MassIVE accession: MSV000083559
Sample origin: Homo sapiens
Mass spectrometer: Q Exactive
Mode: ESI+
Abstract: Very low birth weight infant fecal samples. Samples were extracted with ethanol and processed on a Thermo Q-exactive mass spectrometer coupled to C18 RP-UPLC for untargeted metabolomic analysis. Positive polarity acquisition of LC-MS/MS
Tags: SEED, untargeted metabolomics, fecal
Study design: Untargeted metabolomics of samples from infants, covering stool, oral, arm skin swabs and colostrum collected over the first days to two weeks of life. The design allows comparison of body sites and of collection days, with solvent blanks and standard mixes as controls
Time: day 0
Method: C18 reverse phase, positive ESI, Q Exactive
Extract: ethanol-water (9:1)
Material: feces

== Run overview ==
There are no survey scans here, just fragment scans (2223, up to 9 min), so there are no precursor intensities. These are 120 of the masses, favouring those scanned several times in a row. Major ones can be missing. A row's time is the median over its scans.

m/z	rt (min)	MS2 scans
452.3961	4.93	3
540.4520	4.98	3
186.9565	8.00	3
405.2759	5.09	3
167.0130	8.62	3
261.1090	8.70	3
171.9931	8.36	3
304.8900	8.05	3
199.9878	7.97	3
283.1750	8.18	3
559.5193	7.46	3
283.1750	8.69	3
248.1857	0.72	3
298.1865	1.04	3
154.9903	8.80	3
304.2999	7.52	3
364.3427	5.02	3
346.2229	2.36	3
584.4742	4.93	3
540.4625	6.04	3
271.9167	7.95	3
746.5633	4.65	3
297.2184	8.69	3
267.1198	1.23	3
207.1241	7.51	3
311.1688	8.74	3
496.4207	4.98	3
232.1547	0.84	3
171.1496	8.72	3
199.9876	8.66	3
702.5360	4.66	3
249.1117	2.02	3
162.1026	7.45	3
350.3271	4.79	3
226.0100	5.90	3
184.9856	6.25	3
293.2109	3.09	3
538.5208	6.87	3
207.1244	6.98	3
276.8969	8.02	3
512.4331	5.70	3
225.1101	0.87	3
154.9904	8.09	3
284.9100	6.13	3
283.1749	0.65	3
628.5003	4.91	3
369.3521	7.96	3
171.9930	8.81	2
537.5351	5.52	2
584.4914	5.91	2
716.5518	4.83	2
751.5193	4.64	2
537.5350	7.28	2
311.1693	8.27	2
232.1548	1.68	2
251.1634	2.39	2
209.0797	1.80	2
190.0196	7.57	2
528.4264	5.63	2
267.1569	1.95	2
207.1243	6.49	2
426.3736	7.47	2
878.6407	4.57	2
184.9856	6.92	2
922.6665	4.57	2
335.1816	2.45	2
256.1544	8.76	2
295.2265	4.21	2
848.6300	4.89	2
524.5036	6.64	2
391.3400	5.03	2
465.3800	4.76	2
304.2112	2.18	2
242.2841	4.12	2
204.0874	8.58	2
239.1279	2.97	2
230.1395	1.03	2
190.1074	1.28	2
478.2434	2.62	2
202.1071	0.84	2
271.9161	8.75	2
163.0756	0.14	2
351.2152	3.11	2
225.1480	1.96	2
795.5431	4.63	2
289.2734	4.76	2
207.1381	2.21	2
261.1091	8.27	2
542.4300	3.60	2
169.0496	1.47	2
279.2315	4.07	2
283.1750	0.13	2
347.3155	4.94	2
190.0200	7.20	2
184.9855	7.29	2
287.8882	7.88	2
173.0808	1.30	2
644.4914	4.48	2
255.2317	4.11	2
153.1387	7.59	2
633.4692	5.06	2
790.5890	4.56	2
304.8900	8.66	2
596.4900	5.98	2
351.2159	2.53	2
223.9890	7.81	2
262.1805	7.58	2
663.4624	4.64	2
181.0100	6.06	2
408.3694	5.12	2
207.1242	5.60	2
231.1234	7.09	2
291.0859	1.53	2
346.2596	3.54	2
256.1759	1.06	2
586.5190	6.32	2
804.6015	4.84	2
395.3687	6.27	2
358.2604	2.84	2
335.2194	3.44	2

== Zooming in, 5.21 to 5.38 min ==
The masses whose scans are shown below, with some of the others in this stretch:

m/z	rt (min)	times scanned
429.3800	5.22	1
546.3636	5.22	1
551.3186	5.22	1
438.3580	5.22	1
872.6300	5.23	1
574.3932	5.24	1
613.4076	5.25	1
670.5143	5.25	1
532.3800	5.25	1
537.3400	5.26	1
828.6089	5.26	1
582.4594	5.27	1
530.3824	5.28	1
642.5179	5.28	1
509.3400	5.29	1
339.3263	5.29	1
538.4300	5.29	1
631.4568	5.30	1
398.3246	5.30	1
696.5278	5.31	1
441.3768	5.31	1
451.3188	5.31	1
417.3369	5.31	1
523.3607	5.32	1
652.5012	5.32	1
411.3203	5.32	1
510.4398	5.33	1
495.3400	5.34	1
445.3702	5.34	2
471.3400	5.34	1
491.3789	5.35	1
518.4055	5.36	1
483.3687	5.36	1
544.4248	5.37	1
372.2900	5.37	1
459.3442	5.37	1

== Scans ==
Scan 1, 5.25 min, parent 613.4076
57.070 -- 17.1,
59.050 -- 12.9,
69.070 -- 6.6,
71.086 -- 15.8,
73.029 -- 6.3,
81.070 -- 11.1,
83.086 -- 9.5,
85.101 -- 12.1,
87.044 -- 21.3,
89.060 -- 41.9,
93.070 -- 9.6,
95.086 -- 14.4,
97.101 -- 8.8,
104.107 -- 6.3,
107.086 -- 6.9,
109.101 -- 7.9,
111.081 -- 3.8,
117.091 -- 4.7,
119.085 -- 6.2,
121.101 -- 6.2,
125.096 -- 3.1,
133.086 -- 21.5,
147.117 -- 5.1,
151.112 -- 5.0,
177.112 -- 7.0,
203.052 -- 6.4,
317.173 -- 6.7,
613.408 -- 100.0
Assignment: C35H58NaO7+; most likely C35H58O7 as [M+Na]+. No structure assigned. Another ion of the same compound would help confirm this.
Annotated peaks:
  m/z 57.070 C4H9+
  m/z 59.050 C3H7O+
  m/z 69.070 C5H9+
  m/z 71.086 C5H11+
  m/z 73.029 C3H5O2+
  m/z 81.070 C6H9+
  m/z 83.086 C6H11+
  m/z 85.101 C6H13+
  m/z 87.044 C4H7O2+
  m/z 93.070 C7H9+
  m/z 95.086 C7H11+
  m/z 97.101 C7H13+
  m/z 107.086 C8H11+
  m/z 109.101 C8H13+
  m/z 111.081 C7H11O+
  m/z 117.091 C6H13O2+
  m/z 119.085 C9H11+
  m/z 121.101 C9H13+
  m/z 125.096 C8H13O+
  m/z 147.117 C11H15+
  m/z 151.112 C10H15O+
  m/z 203.052 C6H12NaO6+
  m/z 613.408 C35H58NaO7+ precursor

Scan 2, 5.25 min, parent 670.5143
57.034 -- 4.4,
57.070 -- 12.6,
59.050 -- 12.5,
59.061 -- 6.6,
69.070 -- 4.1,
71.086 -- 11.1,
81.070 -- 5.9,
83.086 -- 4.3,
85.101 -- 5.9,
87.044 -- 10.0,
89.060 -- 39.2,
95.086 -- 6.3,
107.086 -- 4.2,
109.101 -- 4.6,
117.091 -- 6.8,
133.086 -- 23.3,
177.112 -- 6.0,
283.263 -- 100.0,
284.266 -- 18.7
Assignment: C34H72NO11+; most likely C34H68O11 as [M+NH4]+. No structure assigned. A better scan would help confirm this.
Annotated peaks:
  m/z 57.034 C3H5O+
  m/z 57.070 C4H9+
  m/z 59.050 C3H7O+
  m/z 69.070 C5H9+
  m/z 71.086 C5H11+
  m/z 81.070 C6H9+
  m/z 83.086 C6H11+
  m/z 85.101 C6H13+
  m/z 87.044 C4H7O2+
  m/z 89.060 C4H9O2+
  m/z 95.086 C7H11+
  m/z 107.086 C8H11+
  m/z 109.101 C8H13+
  m/z 117.091 C6H13O2+
  m/z 133.086 C6H13O3+
  m/z 177.112 C8H17O4+
  m/z 283.263 C18H35O2+
Chance of each structure for C34H68O11 [M+NH4]+:
  0.31 CCCCCCCCCCCCCCCC(=O)OCCOCCOCCOCCOCCOCCOCCOCCOCCO
  0.69 other

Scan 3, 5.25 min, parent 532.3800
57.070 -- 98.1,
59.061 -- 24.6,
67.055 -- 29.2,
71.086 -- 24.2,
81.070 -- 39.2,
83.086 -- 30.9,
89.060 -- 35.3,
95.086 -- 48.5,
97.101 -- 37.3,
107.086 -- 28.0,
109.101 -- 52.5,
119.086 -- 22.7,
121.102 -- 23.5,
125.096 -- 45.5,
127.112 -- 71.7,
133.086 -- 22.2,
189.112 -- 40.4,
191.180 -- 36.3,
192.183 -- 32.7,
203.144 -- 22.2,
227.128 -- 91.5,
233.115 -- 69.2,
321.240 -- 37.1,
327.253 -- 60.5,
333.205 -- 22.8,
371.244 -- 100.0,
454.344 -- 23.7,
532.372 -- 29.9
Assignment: Best ion formula, uncertain: C28H54NO8+.
Annotated peaks:
  m/z 57.070 C4H9+
  m/z 67.055 C5H7+
  m/z 71.086 C5H11+
  m/z 81.070 C6H9+
  m/z 83.086 C6H11+
  m/z 95.086 C7H11+
  m/z 97.101 C7H13+
  m/z 107.086 C8H11+
  m/z 109.101 C8H13+
  m/z 119.086 C9H11+
  m/z 121.102 C9H13+
  m/z 125.096 C8H13O+
  m/z 127.112 C8H15O+
  m/z 189.112 C9H17O4+
  m/z 191.180 C14H23+
  m/z 203.144 C14H19O+
  m/z 227.128 C12H19O4+
  m/z 327.253 C19H35O4+
  m/z 371.244 C20H35O6+

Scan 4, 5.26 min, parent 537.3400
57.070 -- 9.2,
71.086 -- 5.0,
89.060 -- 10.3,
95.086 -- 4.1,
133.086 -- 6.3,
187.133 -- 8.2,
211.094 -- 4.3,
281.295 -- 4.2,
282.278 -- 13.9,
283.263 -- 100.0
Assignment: Best ion formula, uncertain: C28H50NaO8+.
Annotated peaks:
  m/z 57.070 C4H9+
  m/z 71.086 C5H11+
  m/z 95.086 C7H11+
  m/z 187.133 C10H19O3+
  m/z 211.094 C9H16NaO4+
  m/z 283.263 C18H35O2+

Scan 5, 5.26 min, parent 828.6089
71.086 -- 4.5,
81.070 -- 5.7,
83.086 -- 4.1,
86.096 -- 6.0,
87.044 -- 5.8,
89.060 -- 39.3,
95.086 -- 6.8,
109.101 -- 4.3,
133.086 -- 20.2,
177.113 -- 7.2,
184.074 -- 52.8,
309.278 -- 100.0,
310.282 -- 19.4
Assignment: By mass alone: 95.086 C7H11+, 89.060 C4H9O2+, 87.044 C4H7O2+, 86.096 C5H12N+, 81.070 C6H9+.

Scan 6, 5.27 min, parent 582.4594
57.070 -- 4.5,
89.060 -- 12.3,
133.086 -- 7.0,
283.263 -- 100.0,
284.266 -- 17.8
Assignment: [M+NH4]+ of C30H60O9; probably CCCCCCCCCCCCCCCC(=O)OCCOCCOCCOCCOCCOCCOCCO or a near isomer.
Annotated peaks:
  m/z 57.070 C4H9+
  m/z 89.060 C4H9O2+
  m/z 133.086 C6H13O3+
  m/z 283.263 C18H35O2+

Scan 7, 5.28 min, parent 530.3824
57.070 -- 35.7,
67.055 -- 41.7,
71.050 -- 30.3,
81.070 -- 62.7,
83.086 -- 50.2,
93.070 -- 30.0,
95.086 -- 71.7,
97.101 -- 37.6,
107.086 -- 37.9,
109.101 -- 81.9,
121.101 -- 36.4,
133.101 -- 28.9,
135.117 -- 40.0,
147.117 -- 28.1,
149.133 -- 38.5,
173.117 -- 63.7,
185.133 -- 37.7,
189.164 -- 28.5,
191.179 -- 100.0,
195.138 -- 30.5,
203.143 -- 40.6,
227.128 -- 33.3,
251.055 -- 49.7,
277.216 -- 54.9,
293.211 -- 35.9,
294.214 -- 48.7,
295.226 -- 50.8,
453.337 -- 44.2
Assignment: C32H52NO5+; most likely C32H48O5 as [M+NH4]+. No structure assigned. A better scan would help confirm this.
Annotated peaks:
  m/z 57.070 C4H9+
  m/z 67.055 C5H7+
  m/z 71.050 C4H7O+
  m/z 81.070 C6H9+
  m/z 83.086 C6H11+
  m/z 93.070 C7H9+
  m/z 95.086 C7H11+
  m/z 97.101 C7H13+
  m/z 107.086 C8H11+
  m/z 109.101 C8H13+
  m/z 121.101 C9H13+
  m/z 133.101 C10H13+
  m/z 135.117 C10H15+
  m/z 147.117 C11H15+
  m/z 149.133 C11H17+
  m/z 173.117 C9H17O3+
  m/z 185.133 C14H17+
  m/z 189.164 C14H21+
  m/z 191.179 C14H23+
  m/z 195.138 C12H19O2+
  m/z 203.143 C14H19O+
  m/z 227.128 C12H19O4+
  m/z 277.216 C18H29O2+
  m/z 293.211 C18H29O3+
  m/z 295.226 C18H31O3+
  m/z 453.337 C30H45O3+ (loss of C2H7NO2)

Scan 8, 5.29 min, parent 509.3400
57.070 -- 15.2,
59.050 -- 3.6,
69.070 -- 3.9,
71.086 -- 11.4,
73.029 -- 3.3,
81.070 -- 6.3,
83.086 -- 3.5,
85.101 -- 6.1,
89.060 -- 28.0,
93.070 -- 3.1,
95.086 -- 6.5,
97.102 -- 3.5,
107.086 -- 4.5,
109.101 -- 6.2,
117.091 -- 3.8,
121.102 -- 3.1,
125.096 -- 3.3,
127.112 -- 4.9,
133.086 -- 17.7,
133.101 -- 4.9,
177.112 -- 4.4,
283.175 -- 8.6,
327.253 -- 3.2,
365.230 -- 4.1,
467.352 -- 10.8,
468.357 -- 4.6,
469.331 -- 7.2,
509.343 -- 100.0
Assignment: By mass alone: 133.101 C10H13+, 121.102 C9H13+, 109.101 C8H13+, 107.086 C8H11+, 97.102 C7H13+, 95.086 C7H11+, 93.070 C7H9+, 89.060 C4H9O2+, 85.101 C6H13+, 83.086 C6H11+, 81.070 C6H9+, 73.029 C3H5O2+, 71.086 C5H11+, 69.070 C5H9+, 59.050 C3H7O+, 57.070 C4H9+.

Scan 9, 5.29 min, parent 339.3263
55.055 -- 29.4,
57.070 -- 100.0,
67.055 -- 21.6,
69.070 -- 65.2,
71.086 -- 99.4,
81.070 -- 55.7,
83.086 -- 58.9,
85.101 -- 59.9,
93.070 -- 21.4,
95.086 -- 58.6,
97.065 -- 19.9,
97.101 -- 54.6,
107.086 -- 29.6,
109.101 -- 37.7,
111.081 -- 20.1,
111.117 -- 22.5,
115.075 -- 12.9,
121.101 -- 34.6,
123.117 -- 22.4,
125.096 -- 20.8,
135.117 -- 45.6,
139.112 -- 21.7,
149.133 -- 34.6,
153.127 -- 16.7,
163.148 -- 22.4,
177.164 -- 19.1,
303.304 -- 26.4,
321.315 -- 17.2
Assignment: C22H43O2+; most likely C22H44O3 as [M+H-H2O]+. No structure assigned. Class: Fatty Acyls.
Annotated peaks:
  m/z 55.055 C4H7+
  m/z 57.070 C4H9+
  m/z 67.055 C5H7+
  m/z 69.070 C5H9+
  m/z 71.086 C5H11+
  m/z 81.070 C6H9+
  m/z 83.086 C6H11+
  m/z 85.101 C6H13+
  m/z 93.070 C7H9+
  m/z 95.086 C7H11+
  m/z 97.065 C6H9O+
  m/z 97.101 C7H13+
  m/z 107.086 C8H11+
  m/z 109.101 C8H13+
  m/z 111.081 C7H11O+
  m/z 111.117 C8H15+
  m/z 115.075 C6H11O2+
  m/z 121.101 C9H13+
  m/z 123.117 C9H15+
  m/z 125.096 C8H13O+
  m/z 135.117 C10H15+
  m/z 139.112 C9H15O+
  m/z 149.133 C11H17+
  m/z 153.127 C10H17O+
  m/z 163.148 C12H19+
  m/z 177.164 C13H21+
  m/z 303.304 C22H39+ (loss of 2 H2O)
  m/z 321.315 C22H41O+ (loss of H2O)

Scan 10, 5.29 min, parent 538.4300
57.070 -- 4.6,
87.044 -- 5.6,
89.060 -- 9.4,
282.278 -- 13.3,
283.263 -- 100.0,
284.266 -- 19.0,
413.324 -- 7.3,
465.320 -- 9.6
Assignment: Tentatively CCCCCCCCCCCCCCCC(=O)OCCOCCOCCOCCOCCOCCO or a related isomer (C28H56O8, [M+NH4]+).
Annotated peaks:
  m/z 57.070 C4H9+
  m/z 87.044 C4H7O2+
  m/z 282.278 C18H36NO+
  m/z 283.263 C18H35O2+

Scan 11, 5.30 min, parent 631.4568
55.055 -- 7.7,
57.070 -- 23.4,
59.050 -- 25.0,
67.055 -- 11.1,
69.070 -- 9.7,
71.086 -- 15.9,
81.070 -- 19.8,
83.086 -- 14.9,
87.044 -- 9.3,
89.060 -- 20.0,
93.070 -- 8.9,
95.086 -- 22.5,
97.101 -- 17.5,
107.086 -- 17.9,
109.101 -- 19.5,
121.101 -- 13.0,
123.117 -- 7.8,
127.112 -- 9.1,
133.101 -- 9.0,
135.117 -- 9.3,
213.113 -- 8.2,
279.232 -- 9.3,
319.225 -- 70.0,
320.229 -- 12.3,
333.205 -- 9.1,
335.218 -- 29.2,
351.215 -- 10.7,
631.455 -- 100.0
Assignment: Best ion formula, uncertain: C38H63O7+.
Annotated peaks:
  m/z 55.055 C4H7+
  m/z 57.070 C4H9+
  m/z 59.050 C3H7O+
  m/z 67.055 C5H7+
  m/z 69.070 C5H9+
  m/z 71.086 C5H11+
  m/z 81.070 C6H9+
  m/z 83.086 C6H11+
  m/z 87.044 C4H7O2+
  m/z 93.070 C7H9+
  m/z 95.086 C7H11+
  m/z 97.101 C7H13+
  m/z 107.086 C8H11+
  m/z 109.101 C8H13+
  m/z 121.101 C9H13+
  m/z 123.117 C9H15+
  m/z 127.112 C8H15O+
  m/z 133.101 C10H13+
  m/z 135.117 C10H15+
  m/z 213.113 C11H17O4+
  m/z 279.232 C18H31O2+
  m/z 333.205 C20H29O4+
  m/z 351.215 C20H31O5+
  m/z 631.455 C38H63O7+ precursor

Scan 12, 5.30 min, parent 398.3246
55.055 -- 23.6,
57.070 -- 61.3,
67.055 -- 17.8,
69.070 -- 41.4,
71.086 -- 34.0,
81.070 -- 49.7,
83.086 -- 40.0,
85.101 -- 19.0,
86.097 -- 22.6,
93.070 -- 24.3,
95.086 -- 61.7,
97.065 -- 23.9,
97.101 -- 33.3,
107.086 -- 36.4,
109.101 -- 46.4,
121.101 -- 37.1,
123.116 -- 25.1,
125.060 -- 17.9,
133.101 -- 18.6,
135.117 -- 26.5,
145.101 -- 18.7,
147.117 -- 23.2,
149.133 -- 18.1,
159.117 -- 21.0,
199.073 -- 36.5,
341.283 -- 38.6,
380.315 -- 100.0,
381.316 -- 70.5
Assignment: Best ion formula, uncertain: C23H44NO4+.
Annotated peaks:
  m/z 55.055 C4H7+
  m/z 57.070 C4H9+
  m/z 67.055 C5H7+
  m/z 69.070 C5H9+
  m/z 71.086 C5H11+
  m/z 81.070 C6H9+
  m/z 83.086 C6H11+
  m/z 85.101 C6H13+
  m/z 86.097 C5H12N+
  m/z 93.070 C7H9+
  m/z 95.086 C7H11+
  m/z 97.065 C6H9O+
  m/z 97.101 C7H13+
  m/z 107.086 C8H11+
  m/z 109.101 C8H13+
  m/z 121.101 C9H13+
  m/z 123.116 C9H15+
  m/z 125.060 C7H9O2+
  m/z 133.101 C10H13+
  m/z 135.117 C10H15+
  m/z 145.101 C11H13+
  m/z 147.117 C11H15+
  m/z 149.133 C11H17+
  m/z 159.117 C12H15+
  m/z 380.315 C23H42NO3+ (loss of H2O)

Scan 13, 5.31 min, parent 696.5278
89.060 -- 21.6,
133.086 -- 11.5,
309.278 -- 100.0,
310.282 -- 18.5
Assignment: Tentatively CCCCCCCCC=CCCCCCCCC(=O)OCCOCCOCCOCCOCCOCCOCCOCCOCCO or a related isomer (C36H70O11, [M+NH4]+).
Annotated peaks:
  m/z 89.060 C4H9O2+
  m/z 133.086 C6H13O3+
  m/z 309.278 C20H37O2+

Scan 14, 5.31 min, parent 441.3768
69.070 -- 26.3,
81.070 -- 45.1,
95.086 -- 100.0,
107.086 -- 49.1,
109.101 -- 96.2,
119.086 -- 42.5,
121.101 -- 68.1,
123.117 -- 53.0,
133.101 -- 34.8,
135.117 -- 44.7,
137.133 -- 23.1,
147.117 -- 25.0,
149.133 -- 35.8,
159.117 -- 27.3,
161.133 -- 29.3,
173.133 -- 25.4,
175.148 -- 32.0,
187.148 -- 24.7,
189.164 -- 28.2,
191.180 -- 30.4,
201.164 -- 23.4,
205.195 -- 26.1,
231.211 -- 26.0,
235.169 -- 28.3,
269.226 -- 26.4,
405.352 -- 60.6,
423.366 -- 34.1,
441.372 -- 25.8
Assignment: Neutral losses: H2O to 423.366. By mass alone: 173.133 C13H17+, 161.133 C12H17+, 159.117 C12H15+, 149.133 C11H17+, 147.117 C11H15+, 137.133 C10H17+, 135.117 C10H15+, 133.101 C10H13+, 123.117 C9H15+, 121.101 C9H13+, 119.086 C9H11+, 109.101 C8H13+, 107.086 C8H11+, 95.086 C7H11+, 81.070 C6H9+, 69.070 C5H9+. Formula candidates: C27H53O2S+, score 0.09.

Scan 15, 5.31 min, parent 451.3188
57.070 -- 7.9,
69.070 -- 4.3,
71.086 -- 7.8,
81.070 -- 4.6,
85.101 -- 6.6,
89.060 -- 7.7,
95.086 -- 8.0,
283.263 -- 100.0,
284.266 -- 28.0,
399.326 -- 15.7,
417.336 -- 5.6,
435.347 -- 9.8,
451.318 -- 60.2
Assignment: By mass alone: 95.086 C7H11+, 89.060 C4H9O2+, 85.101 C6H13+, 71.086 C5H11+, 57.070 C4H9+. Formula candidates: C30H43O3+, score 0.50; C25H43N2O5+, score 0.13.

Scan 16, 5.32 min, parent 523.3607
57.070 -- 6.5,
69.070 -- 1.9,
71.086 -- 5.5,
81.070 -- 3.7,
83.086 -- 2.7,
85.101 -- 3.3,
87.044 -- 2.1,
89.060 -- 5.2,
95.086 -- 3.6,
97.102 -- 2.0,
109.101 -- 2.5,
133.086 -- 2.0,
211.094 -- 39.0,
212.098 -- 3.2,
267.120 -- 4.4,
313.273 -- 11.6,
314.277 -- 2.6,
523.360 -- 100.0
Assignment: Best ion formula, uncertain: C28H52NaO7+.
Annotated peaks:
  m/z 57.070 C4H9+
  m/z 69.070 C5H9+
  m/z 71.086 C5H11+
  m/z 81.070 C6H9+
  m/z 83.086 C6H11+
  m/z 85.101 C6H13+
  m/z 87.044 C4H7O2+
  m/z 95.086 C7H11+
  m/z 97.102 C7H13+
  m/z 109.101 C8H13+
  m/z 211.094 C9H16NaO4+
  m/z 267.120 C12H20NaO5+
  m/z 313.273 C19H37O3+
  m/z 523.360 C28H52NaO7+ precursor

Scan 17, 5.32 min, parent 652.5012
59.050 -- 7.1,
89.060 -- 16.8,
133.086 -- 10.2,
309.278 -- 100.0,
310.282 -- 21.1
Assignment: Tentatively CCCCCCCCC=CCCCCCCCC(=O)OCCOCCOCCOCCOCCOCCOCCOCCO or a related isomer (C34H66O10, [M+NH4]+).
Annotated peaks:
  m/z 59.050 C3H7O+
  m/z 309.278 C20H37O2+

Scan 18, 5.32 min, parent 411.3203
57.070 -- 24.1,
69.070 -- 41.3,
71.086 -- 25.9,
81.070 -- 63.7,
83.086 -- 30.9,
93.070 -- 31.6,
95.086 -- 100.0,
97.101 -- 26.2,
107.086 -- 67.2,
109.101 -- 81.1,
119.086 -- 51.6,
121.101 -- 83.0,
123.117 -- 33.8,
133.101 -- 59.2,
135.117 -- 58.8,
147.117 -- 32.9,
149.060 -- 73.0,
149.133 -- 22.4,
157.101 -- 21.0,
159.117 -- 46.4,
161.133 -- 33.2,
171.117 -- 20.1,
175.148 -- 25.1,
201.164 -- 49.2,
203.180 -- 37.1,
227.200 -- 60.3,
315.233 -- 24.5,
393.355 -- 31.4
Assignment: By mass alone: 171.117 C13H15+, 161.133 C12H17+, 159.117 C12H15+, 157.101 C12H13+, 149.133 C11H17+, 147.117 C11H15+, 135.117 C10H15+, 133.101 C10H13+, 123.117 C9H15+, 121.101 C9H13+, 119.086 C9H11+, 109.101 C8H13+, 107.086 C8H11+, 97.101 C7H13+, 95.086 C7H11+, 93.070 C7H9+, 83.086 C6H11+, 81.070 C6H9+, 71.086 C5H11+, 69.070 C5H9+, 57.070 C4H9+. Formula candidates: C23H43N2O4+, score 0.33.

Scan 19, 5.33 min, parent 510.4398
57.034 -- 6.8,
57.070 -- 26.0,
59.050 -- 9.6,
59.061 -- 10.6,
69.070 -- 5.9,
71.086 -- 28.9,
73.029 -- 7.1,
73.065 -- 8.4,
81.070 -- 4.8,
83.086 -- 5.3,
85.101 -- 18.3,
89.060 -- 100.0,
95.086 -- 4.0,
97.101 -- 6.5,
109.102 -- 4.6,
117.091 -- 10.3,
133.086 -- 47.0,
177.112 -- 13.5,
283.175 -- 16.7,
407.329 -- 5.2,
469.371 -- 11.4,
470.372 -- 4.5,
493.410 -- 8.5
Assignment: Tentatively CCCCCCCCCCCCCCCOCCOCCOCCOCCOCCOCCO or a related isomer (C27H56O7, [M+NH4]+). Class: Organooxygen compounds. A better scan would help confirm this.
Annotated peaks:
  m/z 57.034 C3H5O+
  m/z 57.070 C4H9+
  m/z 59.050 C3H7O+
  m/z 69.070 C5H9+
  m/z 71.086 C5H11+
  m/z 73.029 C3H5O2+
  m/z 73.065 C4H9O+
  m/z 81.070 C6H9+
  m/z 83.086 C6H11+
  m/z 85.101 C6H13+
  m/z 95.086 C7H11+
  m/z 97.101 C7H13+
  m/z 109.102 C8H13+
  m/z 117.091 C6H13O2+
  m/z 283.175 C12H27O7+
  m/z 493.410 C27H57O7+ (loss of NH3)
Chance of each structure for C27H56O7 [M+NH4]+:
  0.32 CCCCCCCCCCCCCCCOCCOCCOCCOCCOCCOCCO
  0.05 CCCCCCCCCCCCOCCOCCOCCOCCOCCOCCOC(C)C
  0.63 other

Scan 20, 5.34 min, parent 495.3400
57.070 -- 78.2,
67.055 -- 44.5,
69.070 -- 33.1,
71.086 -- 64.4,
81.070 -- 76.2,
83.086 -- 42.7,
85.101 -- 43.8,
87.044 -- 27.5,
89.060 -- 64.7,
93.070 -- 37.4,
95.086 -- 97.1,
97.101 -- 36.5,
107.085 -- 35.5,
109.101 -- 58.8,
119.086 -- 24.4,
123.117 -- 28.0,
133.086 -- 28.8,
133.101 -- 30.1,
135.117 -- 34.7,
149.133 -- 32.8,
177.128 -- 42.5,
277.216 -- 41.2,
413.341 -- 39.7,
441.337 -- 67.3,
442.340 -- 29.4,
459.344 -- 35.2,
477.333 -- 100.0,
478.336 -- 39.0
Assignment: By mass alone: 149.133 C11H17+, 135.117 C10H15+, 133.101 C10H13+, 123.117 C9H15+, 119.086 C9H11+, 109.101 C8H13+, 107.085 C8H11+, 97.101 C7H13+, 95.086 C7H11+, 93.070 C7H9+, 89.060 C4H9O2+, 87.044 C4H7O2+, 85.101 C6H13+, 83.086 C6H11+, 81.070 C6H9+, 71.086 C5H11+, 69.070 C5H9+, 67.055 C5H7+, 57.070 C4H9+. Formula candidates: C27H47N2O6+, score 0.29.

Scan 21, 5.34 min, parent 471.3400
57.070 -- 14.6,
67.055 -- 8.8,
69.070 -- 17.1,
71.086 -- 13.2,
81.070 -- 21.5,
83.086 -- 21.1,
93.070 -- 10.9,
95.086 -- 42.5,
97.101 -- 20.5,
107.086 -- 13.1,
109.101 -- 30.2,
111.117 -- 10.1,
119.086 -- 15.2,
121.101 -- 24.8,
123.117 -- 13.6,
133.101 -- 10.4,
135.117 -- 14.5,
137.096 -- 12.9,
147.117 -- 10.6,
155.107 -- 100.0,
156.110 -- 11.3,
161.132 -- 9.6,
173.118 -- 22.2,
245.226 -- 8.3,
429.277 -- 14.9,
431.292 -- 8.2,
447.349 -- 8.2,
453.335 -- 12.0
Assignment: By mass alone: 161.132 C12H17+, 147.117 C11H15+, 135.117 C10H15+, 133.101 C10H13+, 123.117 C9H15+, 121.101 C9H13+, 119.086 C9H11+, 111.117 C8H15+, 109.101 C8H13+, 107.086 C8H11+, 97.101 C7H13+, 95.086 C7H11+, 93.070 C7H9+, 83.086 C6H11+, 81.070 C6H9+, 71.086 C5H11+, 69.070 C5H9+, 67.055 C5H7+, 57.070 C4H9+.

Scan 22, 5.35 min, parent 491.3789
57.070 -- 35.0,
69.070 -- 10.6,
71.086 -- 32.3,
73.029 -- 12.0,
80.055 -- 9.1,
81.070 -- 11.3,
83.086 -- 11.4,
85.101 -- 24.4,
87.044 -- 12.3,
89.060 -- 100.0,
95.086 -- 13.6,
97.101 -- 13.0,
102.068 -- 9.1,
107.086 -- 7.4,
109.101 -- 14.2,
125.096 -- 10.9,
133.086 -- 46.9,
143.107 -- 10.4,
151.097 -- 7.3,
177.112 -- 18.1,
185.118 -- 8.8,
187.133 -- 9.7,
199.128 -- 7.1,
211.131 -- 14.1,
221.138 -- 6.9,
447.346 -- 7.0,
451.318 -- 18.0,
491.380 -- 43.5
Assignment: By mass alone: 109.101 C8H13+, 107.086 C8H11+, 97.101 C7H13+, 95.086 C7H11+, 89.060 C4H9O2+, 87.044 C4H7O2+, 85.101 C6H13+, 83.086 C6H11+, 81.070 C6H9+, 73.029 C3H5O2+, 71.086 C5H11+, 69.070 C5H9+, 57.070 C4H9+.

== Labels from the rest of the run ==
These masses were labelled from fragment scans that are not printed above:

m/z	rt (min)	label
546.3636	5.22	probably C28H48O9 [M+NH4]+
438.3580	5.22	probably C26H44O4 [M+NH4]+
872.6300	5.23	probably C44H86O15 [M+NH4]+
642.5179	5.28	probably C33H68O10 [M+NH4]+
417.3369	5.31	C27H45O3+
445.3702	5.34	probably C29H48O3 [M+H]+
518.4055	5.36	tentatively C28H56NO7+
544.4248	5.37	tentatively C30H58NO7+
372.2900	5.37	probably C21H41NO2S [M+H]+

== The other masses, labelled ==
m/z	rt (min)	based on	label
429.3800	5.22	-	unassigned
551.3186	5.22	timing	probably [M+Na]+ of the molecule that gives 546.3636 (C28H48O9)
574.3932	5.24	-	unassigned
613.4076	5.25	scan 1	probably C35H58O7 [M+Na]+
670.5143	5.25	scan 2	probably C34H68O11 [M+NH4]+
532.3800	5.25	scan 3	tentatively C28H54NO8+
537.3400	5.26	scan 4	tentatively C28H50NaO8+
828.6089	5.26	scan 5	unassigned
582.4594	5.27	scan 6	likely CCCCCCCCCCCCCCCC(=O)OCCOCCOCCOCCOCCOCCOCCO or an isomer, C30H60O9 [M+NH4]+, usually a lab contaminant
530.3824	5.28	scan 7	probably C32H48O5 [M+NH4]+
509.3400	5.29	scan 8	unassigned
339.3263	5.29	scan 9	probably C22H44O3 [M+H-H2O]+
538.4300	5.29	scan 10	tentatively CCCCCCCCCCCCCCCC(=O)OCCOCCOCCOCCOCCOCCO or an isomer, C28H56O8 [M+NH4]+, usually a lab contaminant
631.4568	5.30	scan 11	tentatively C38H63O7+
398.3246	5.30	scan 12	tentatively C23H44NO4+
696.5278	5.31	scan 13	tentatively CCCCCCCCC=CCCCCCCCC(=O)OCCOCCOCCOCCOCCOCCOCCOCCOCCO or an isomer, C36H70O11 [M+NH4]+, usually a lab contaminant
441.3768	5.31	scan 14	unassigned
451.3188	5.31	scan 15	unassigned
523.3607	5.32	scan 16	tentatively C28H52NaO7+
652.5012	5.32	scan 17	tentatively CCCCCCCCC=CCCCCCCCC(=O)OCCOCCOCCOCCOCCOCCOCCOCCO or an isomer, C34H66O10 [M+NH4]+, usually a lab contaminant
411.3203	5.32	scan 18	unassigned
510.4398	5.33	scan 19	tentatively CCCCCCCCCCCCCCCOCCOCCOCCOCCOCCOCCO or an isomer, C27H56O7 [M+NH4]+, usually a lab contaminant
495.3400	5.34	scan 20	unassigned
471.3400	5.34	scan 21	unassigned
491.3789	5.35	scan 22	unassigned
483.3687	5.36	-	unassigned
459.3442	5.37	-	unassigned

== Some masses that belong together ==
- At 5.22 min, 2 masses probably come from one molecule, C28H48O9: 546.3636 [M+NH4]+ and 551.3186 [M+Na]+.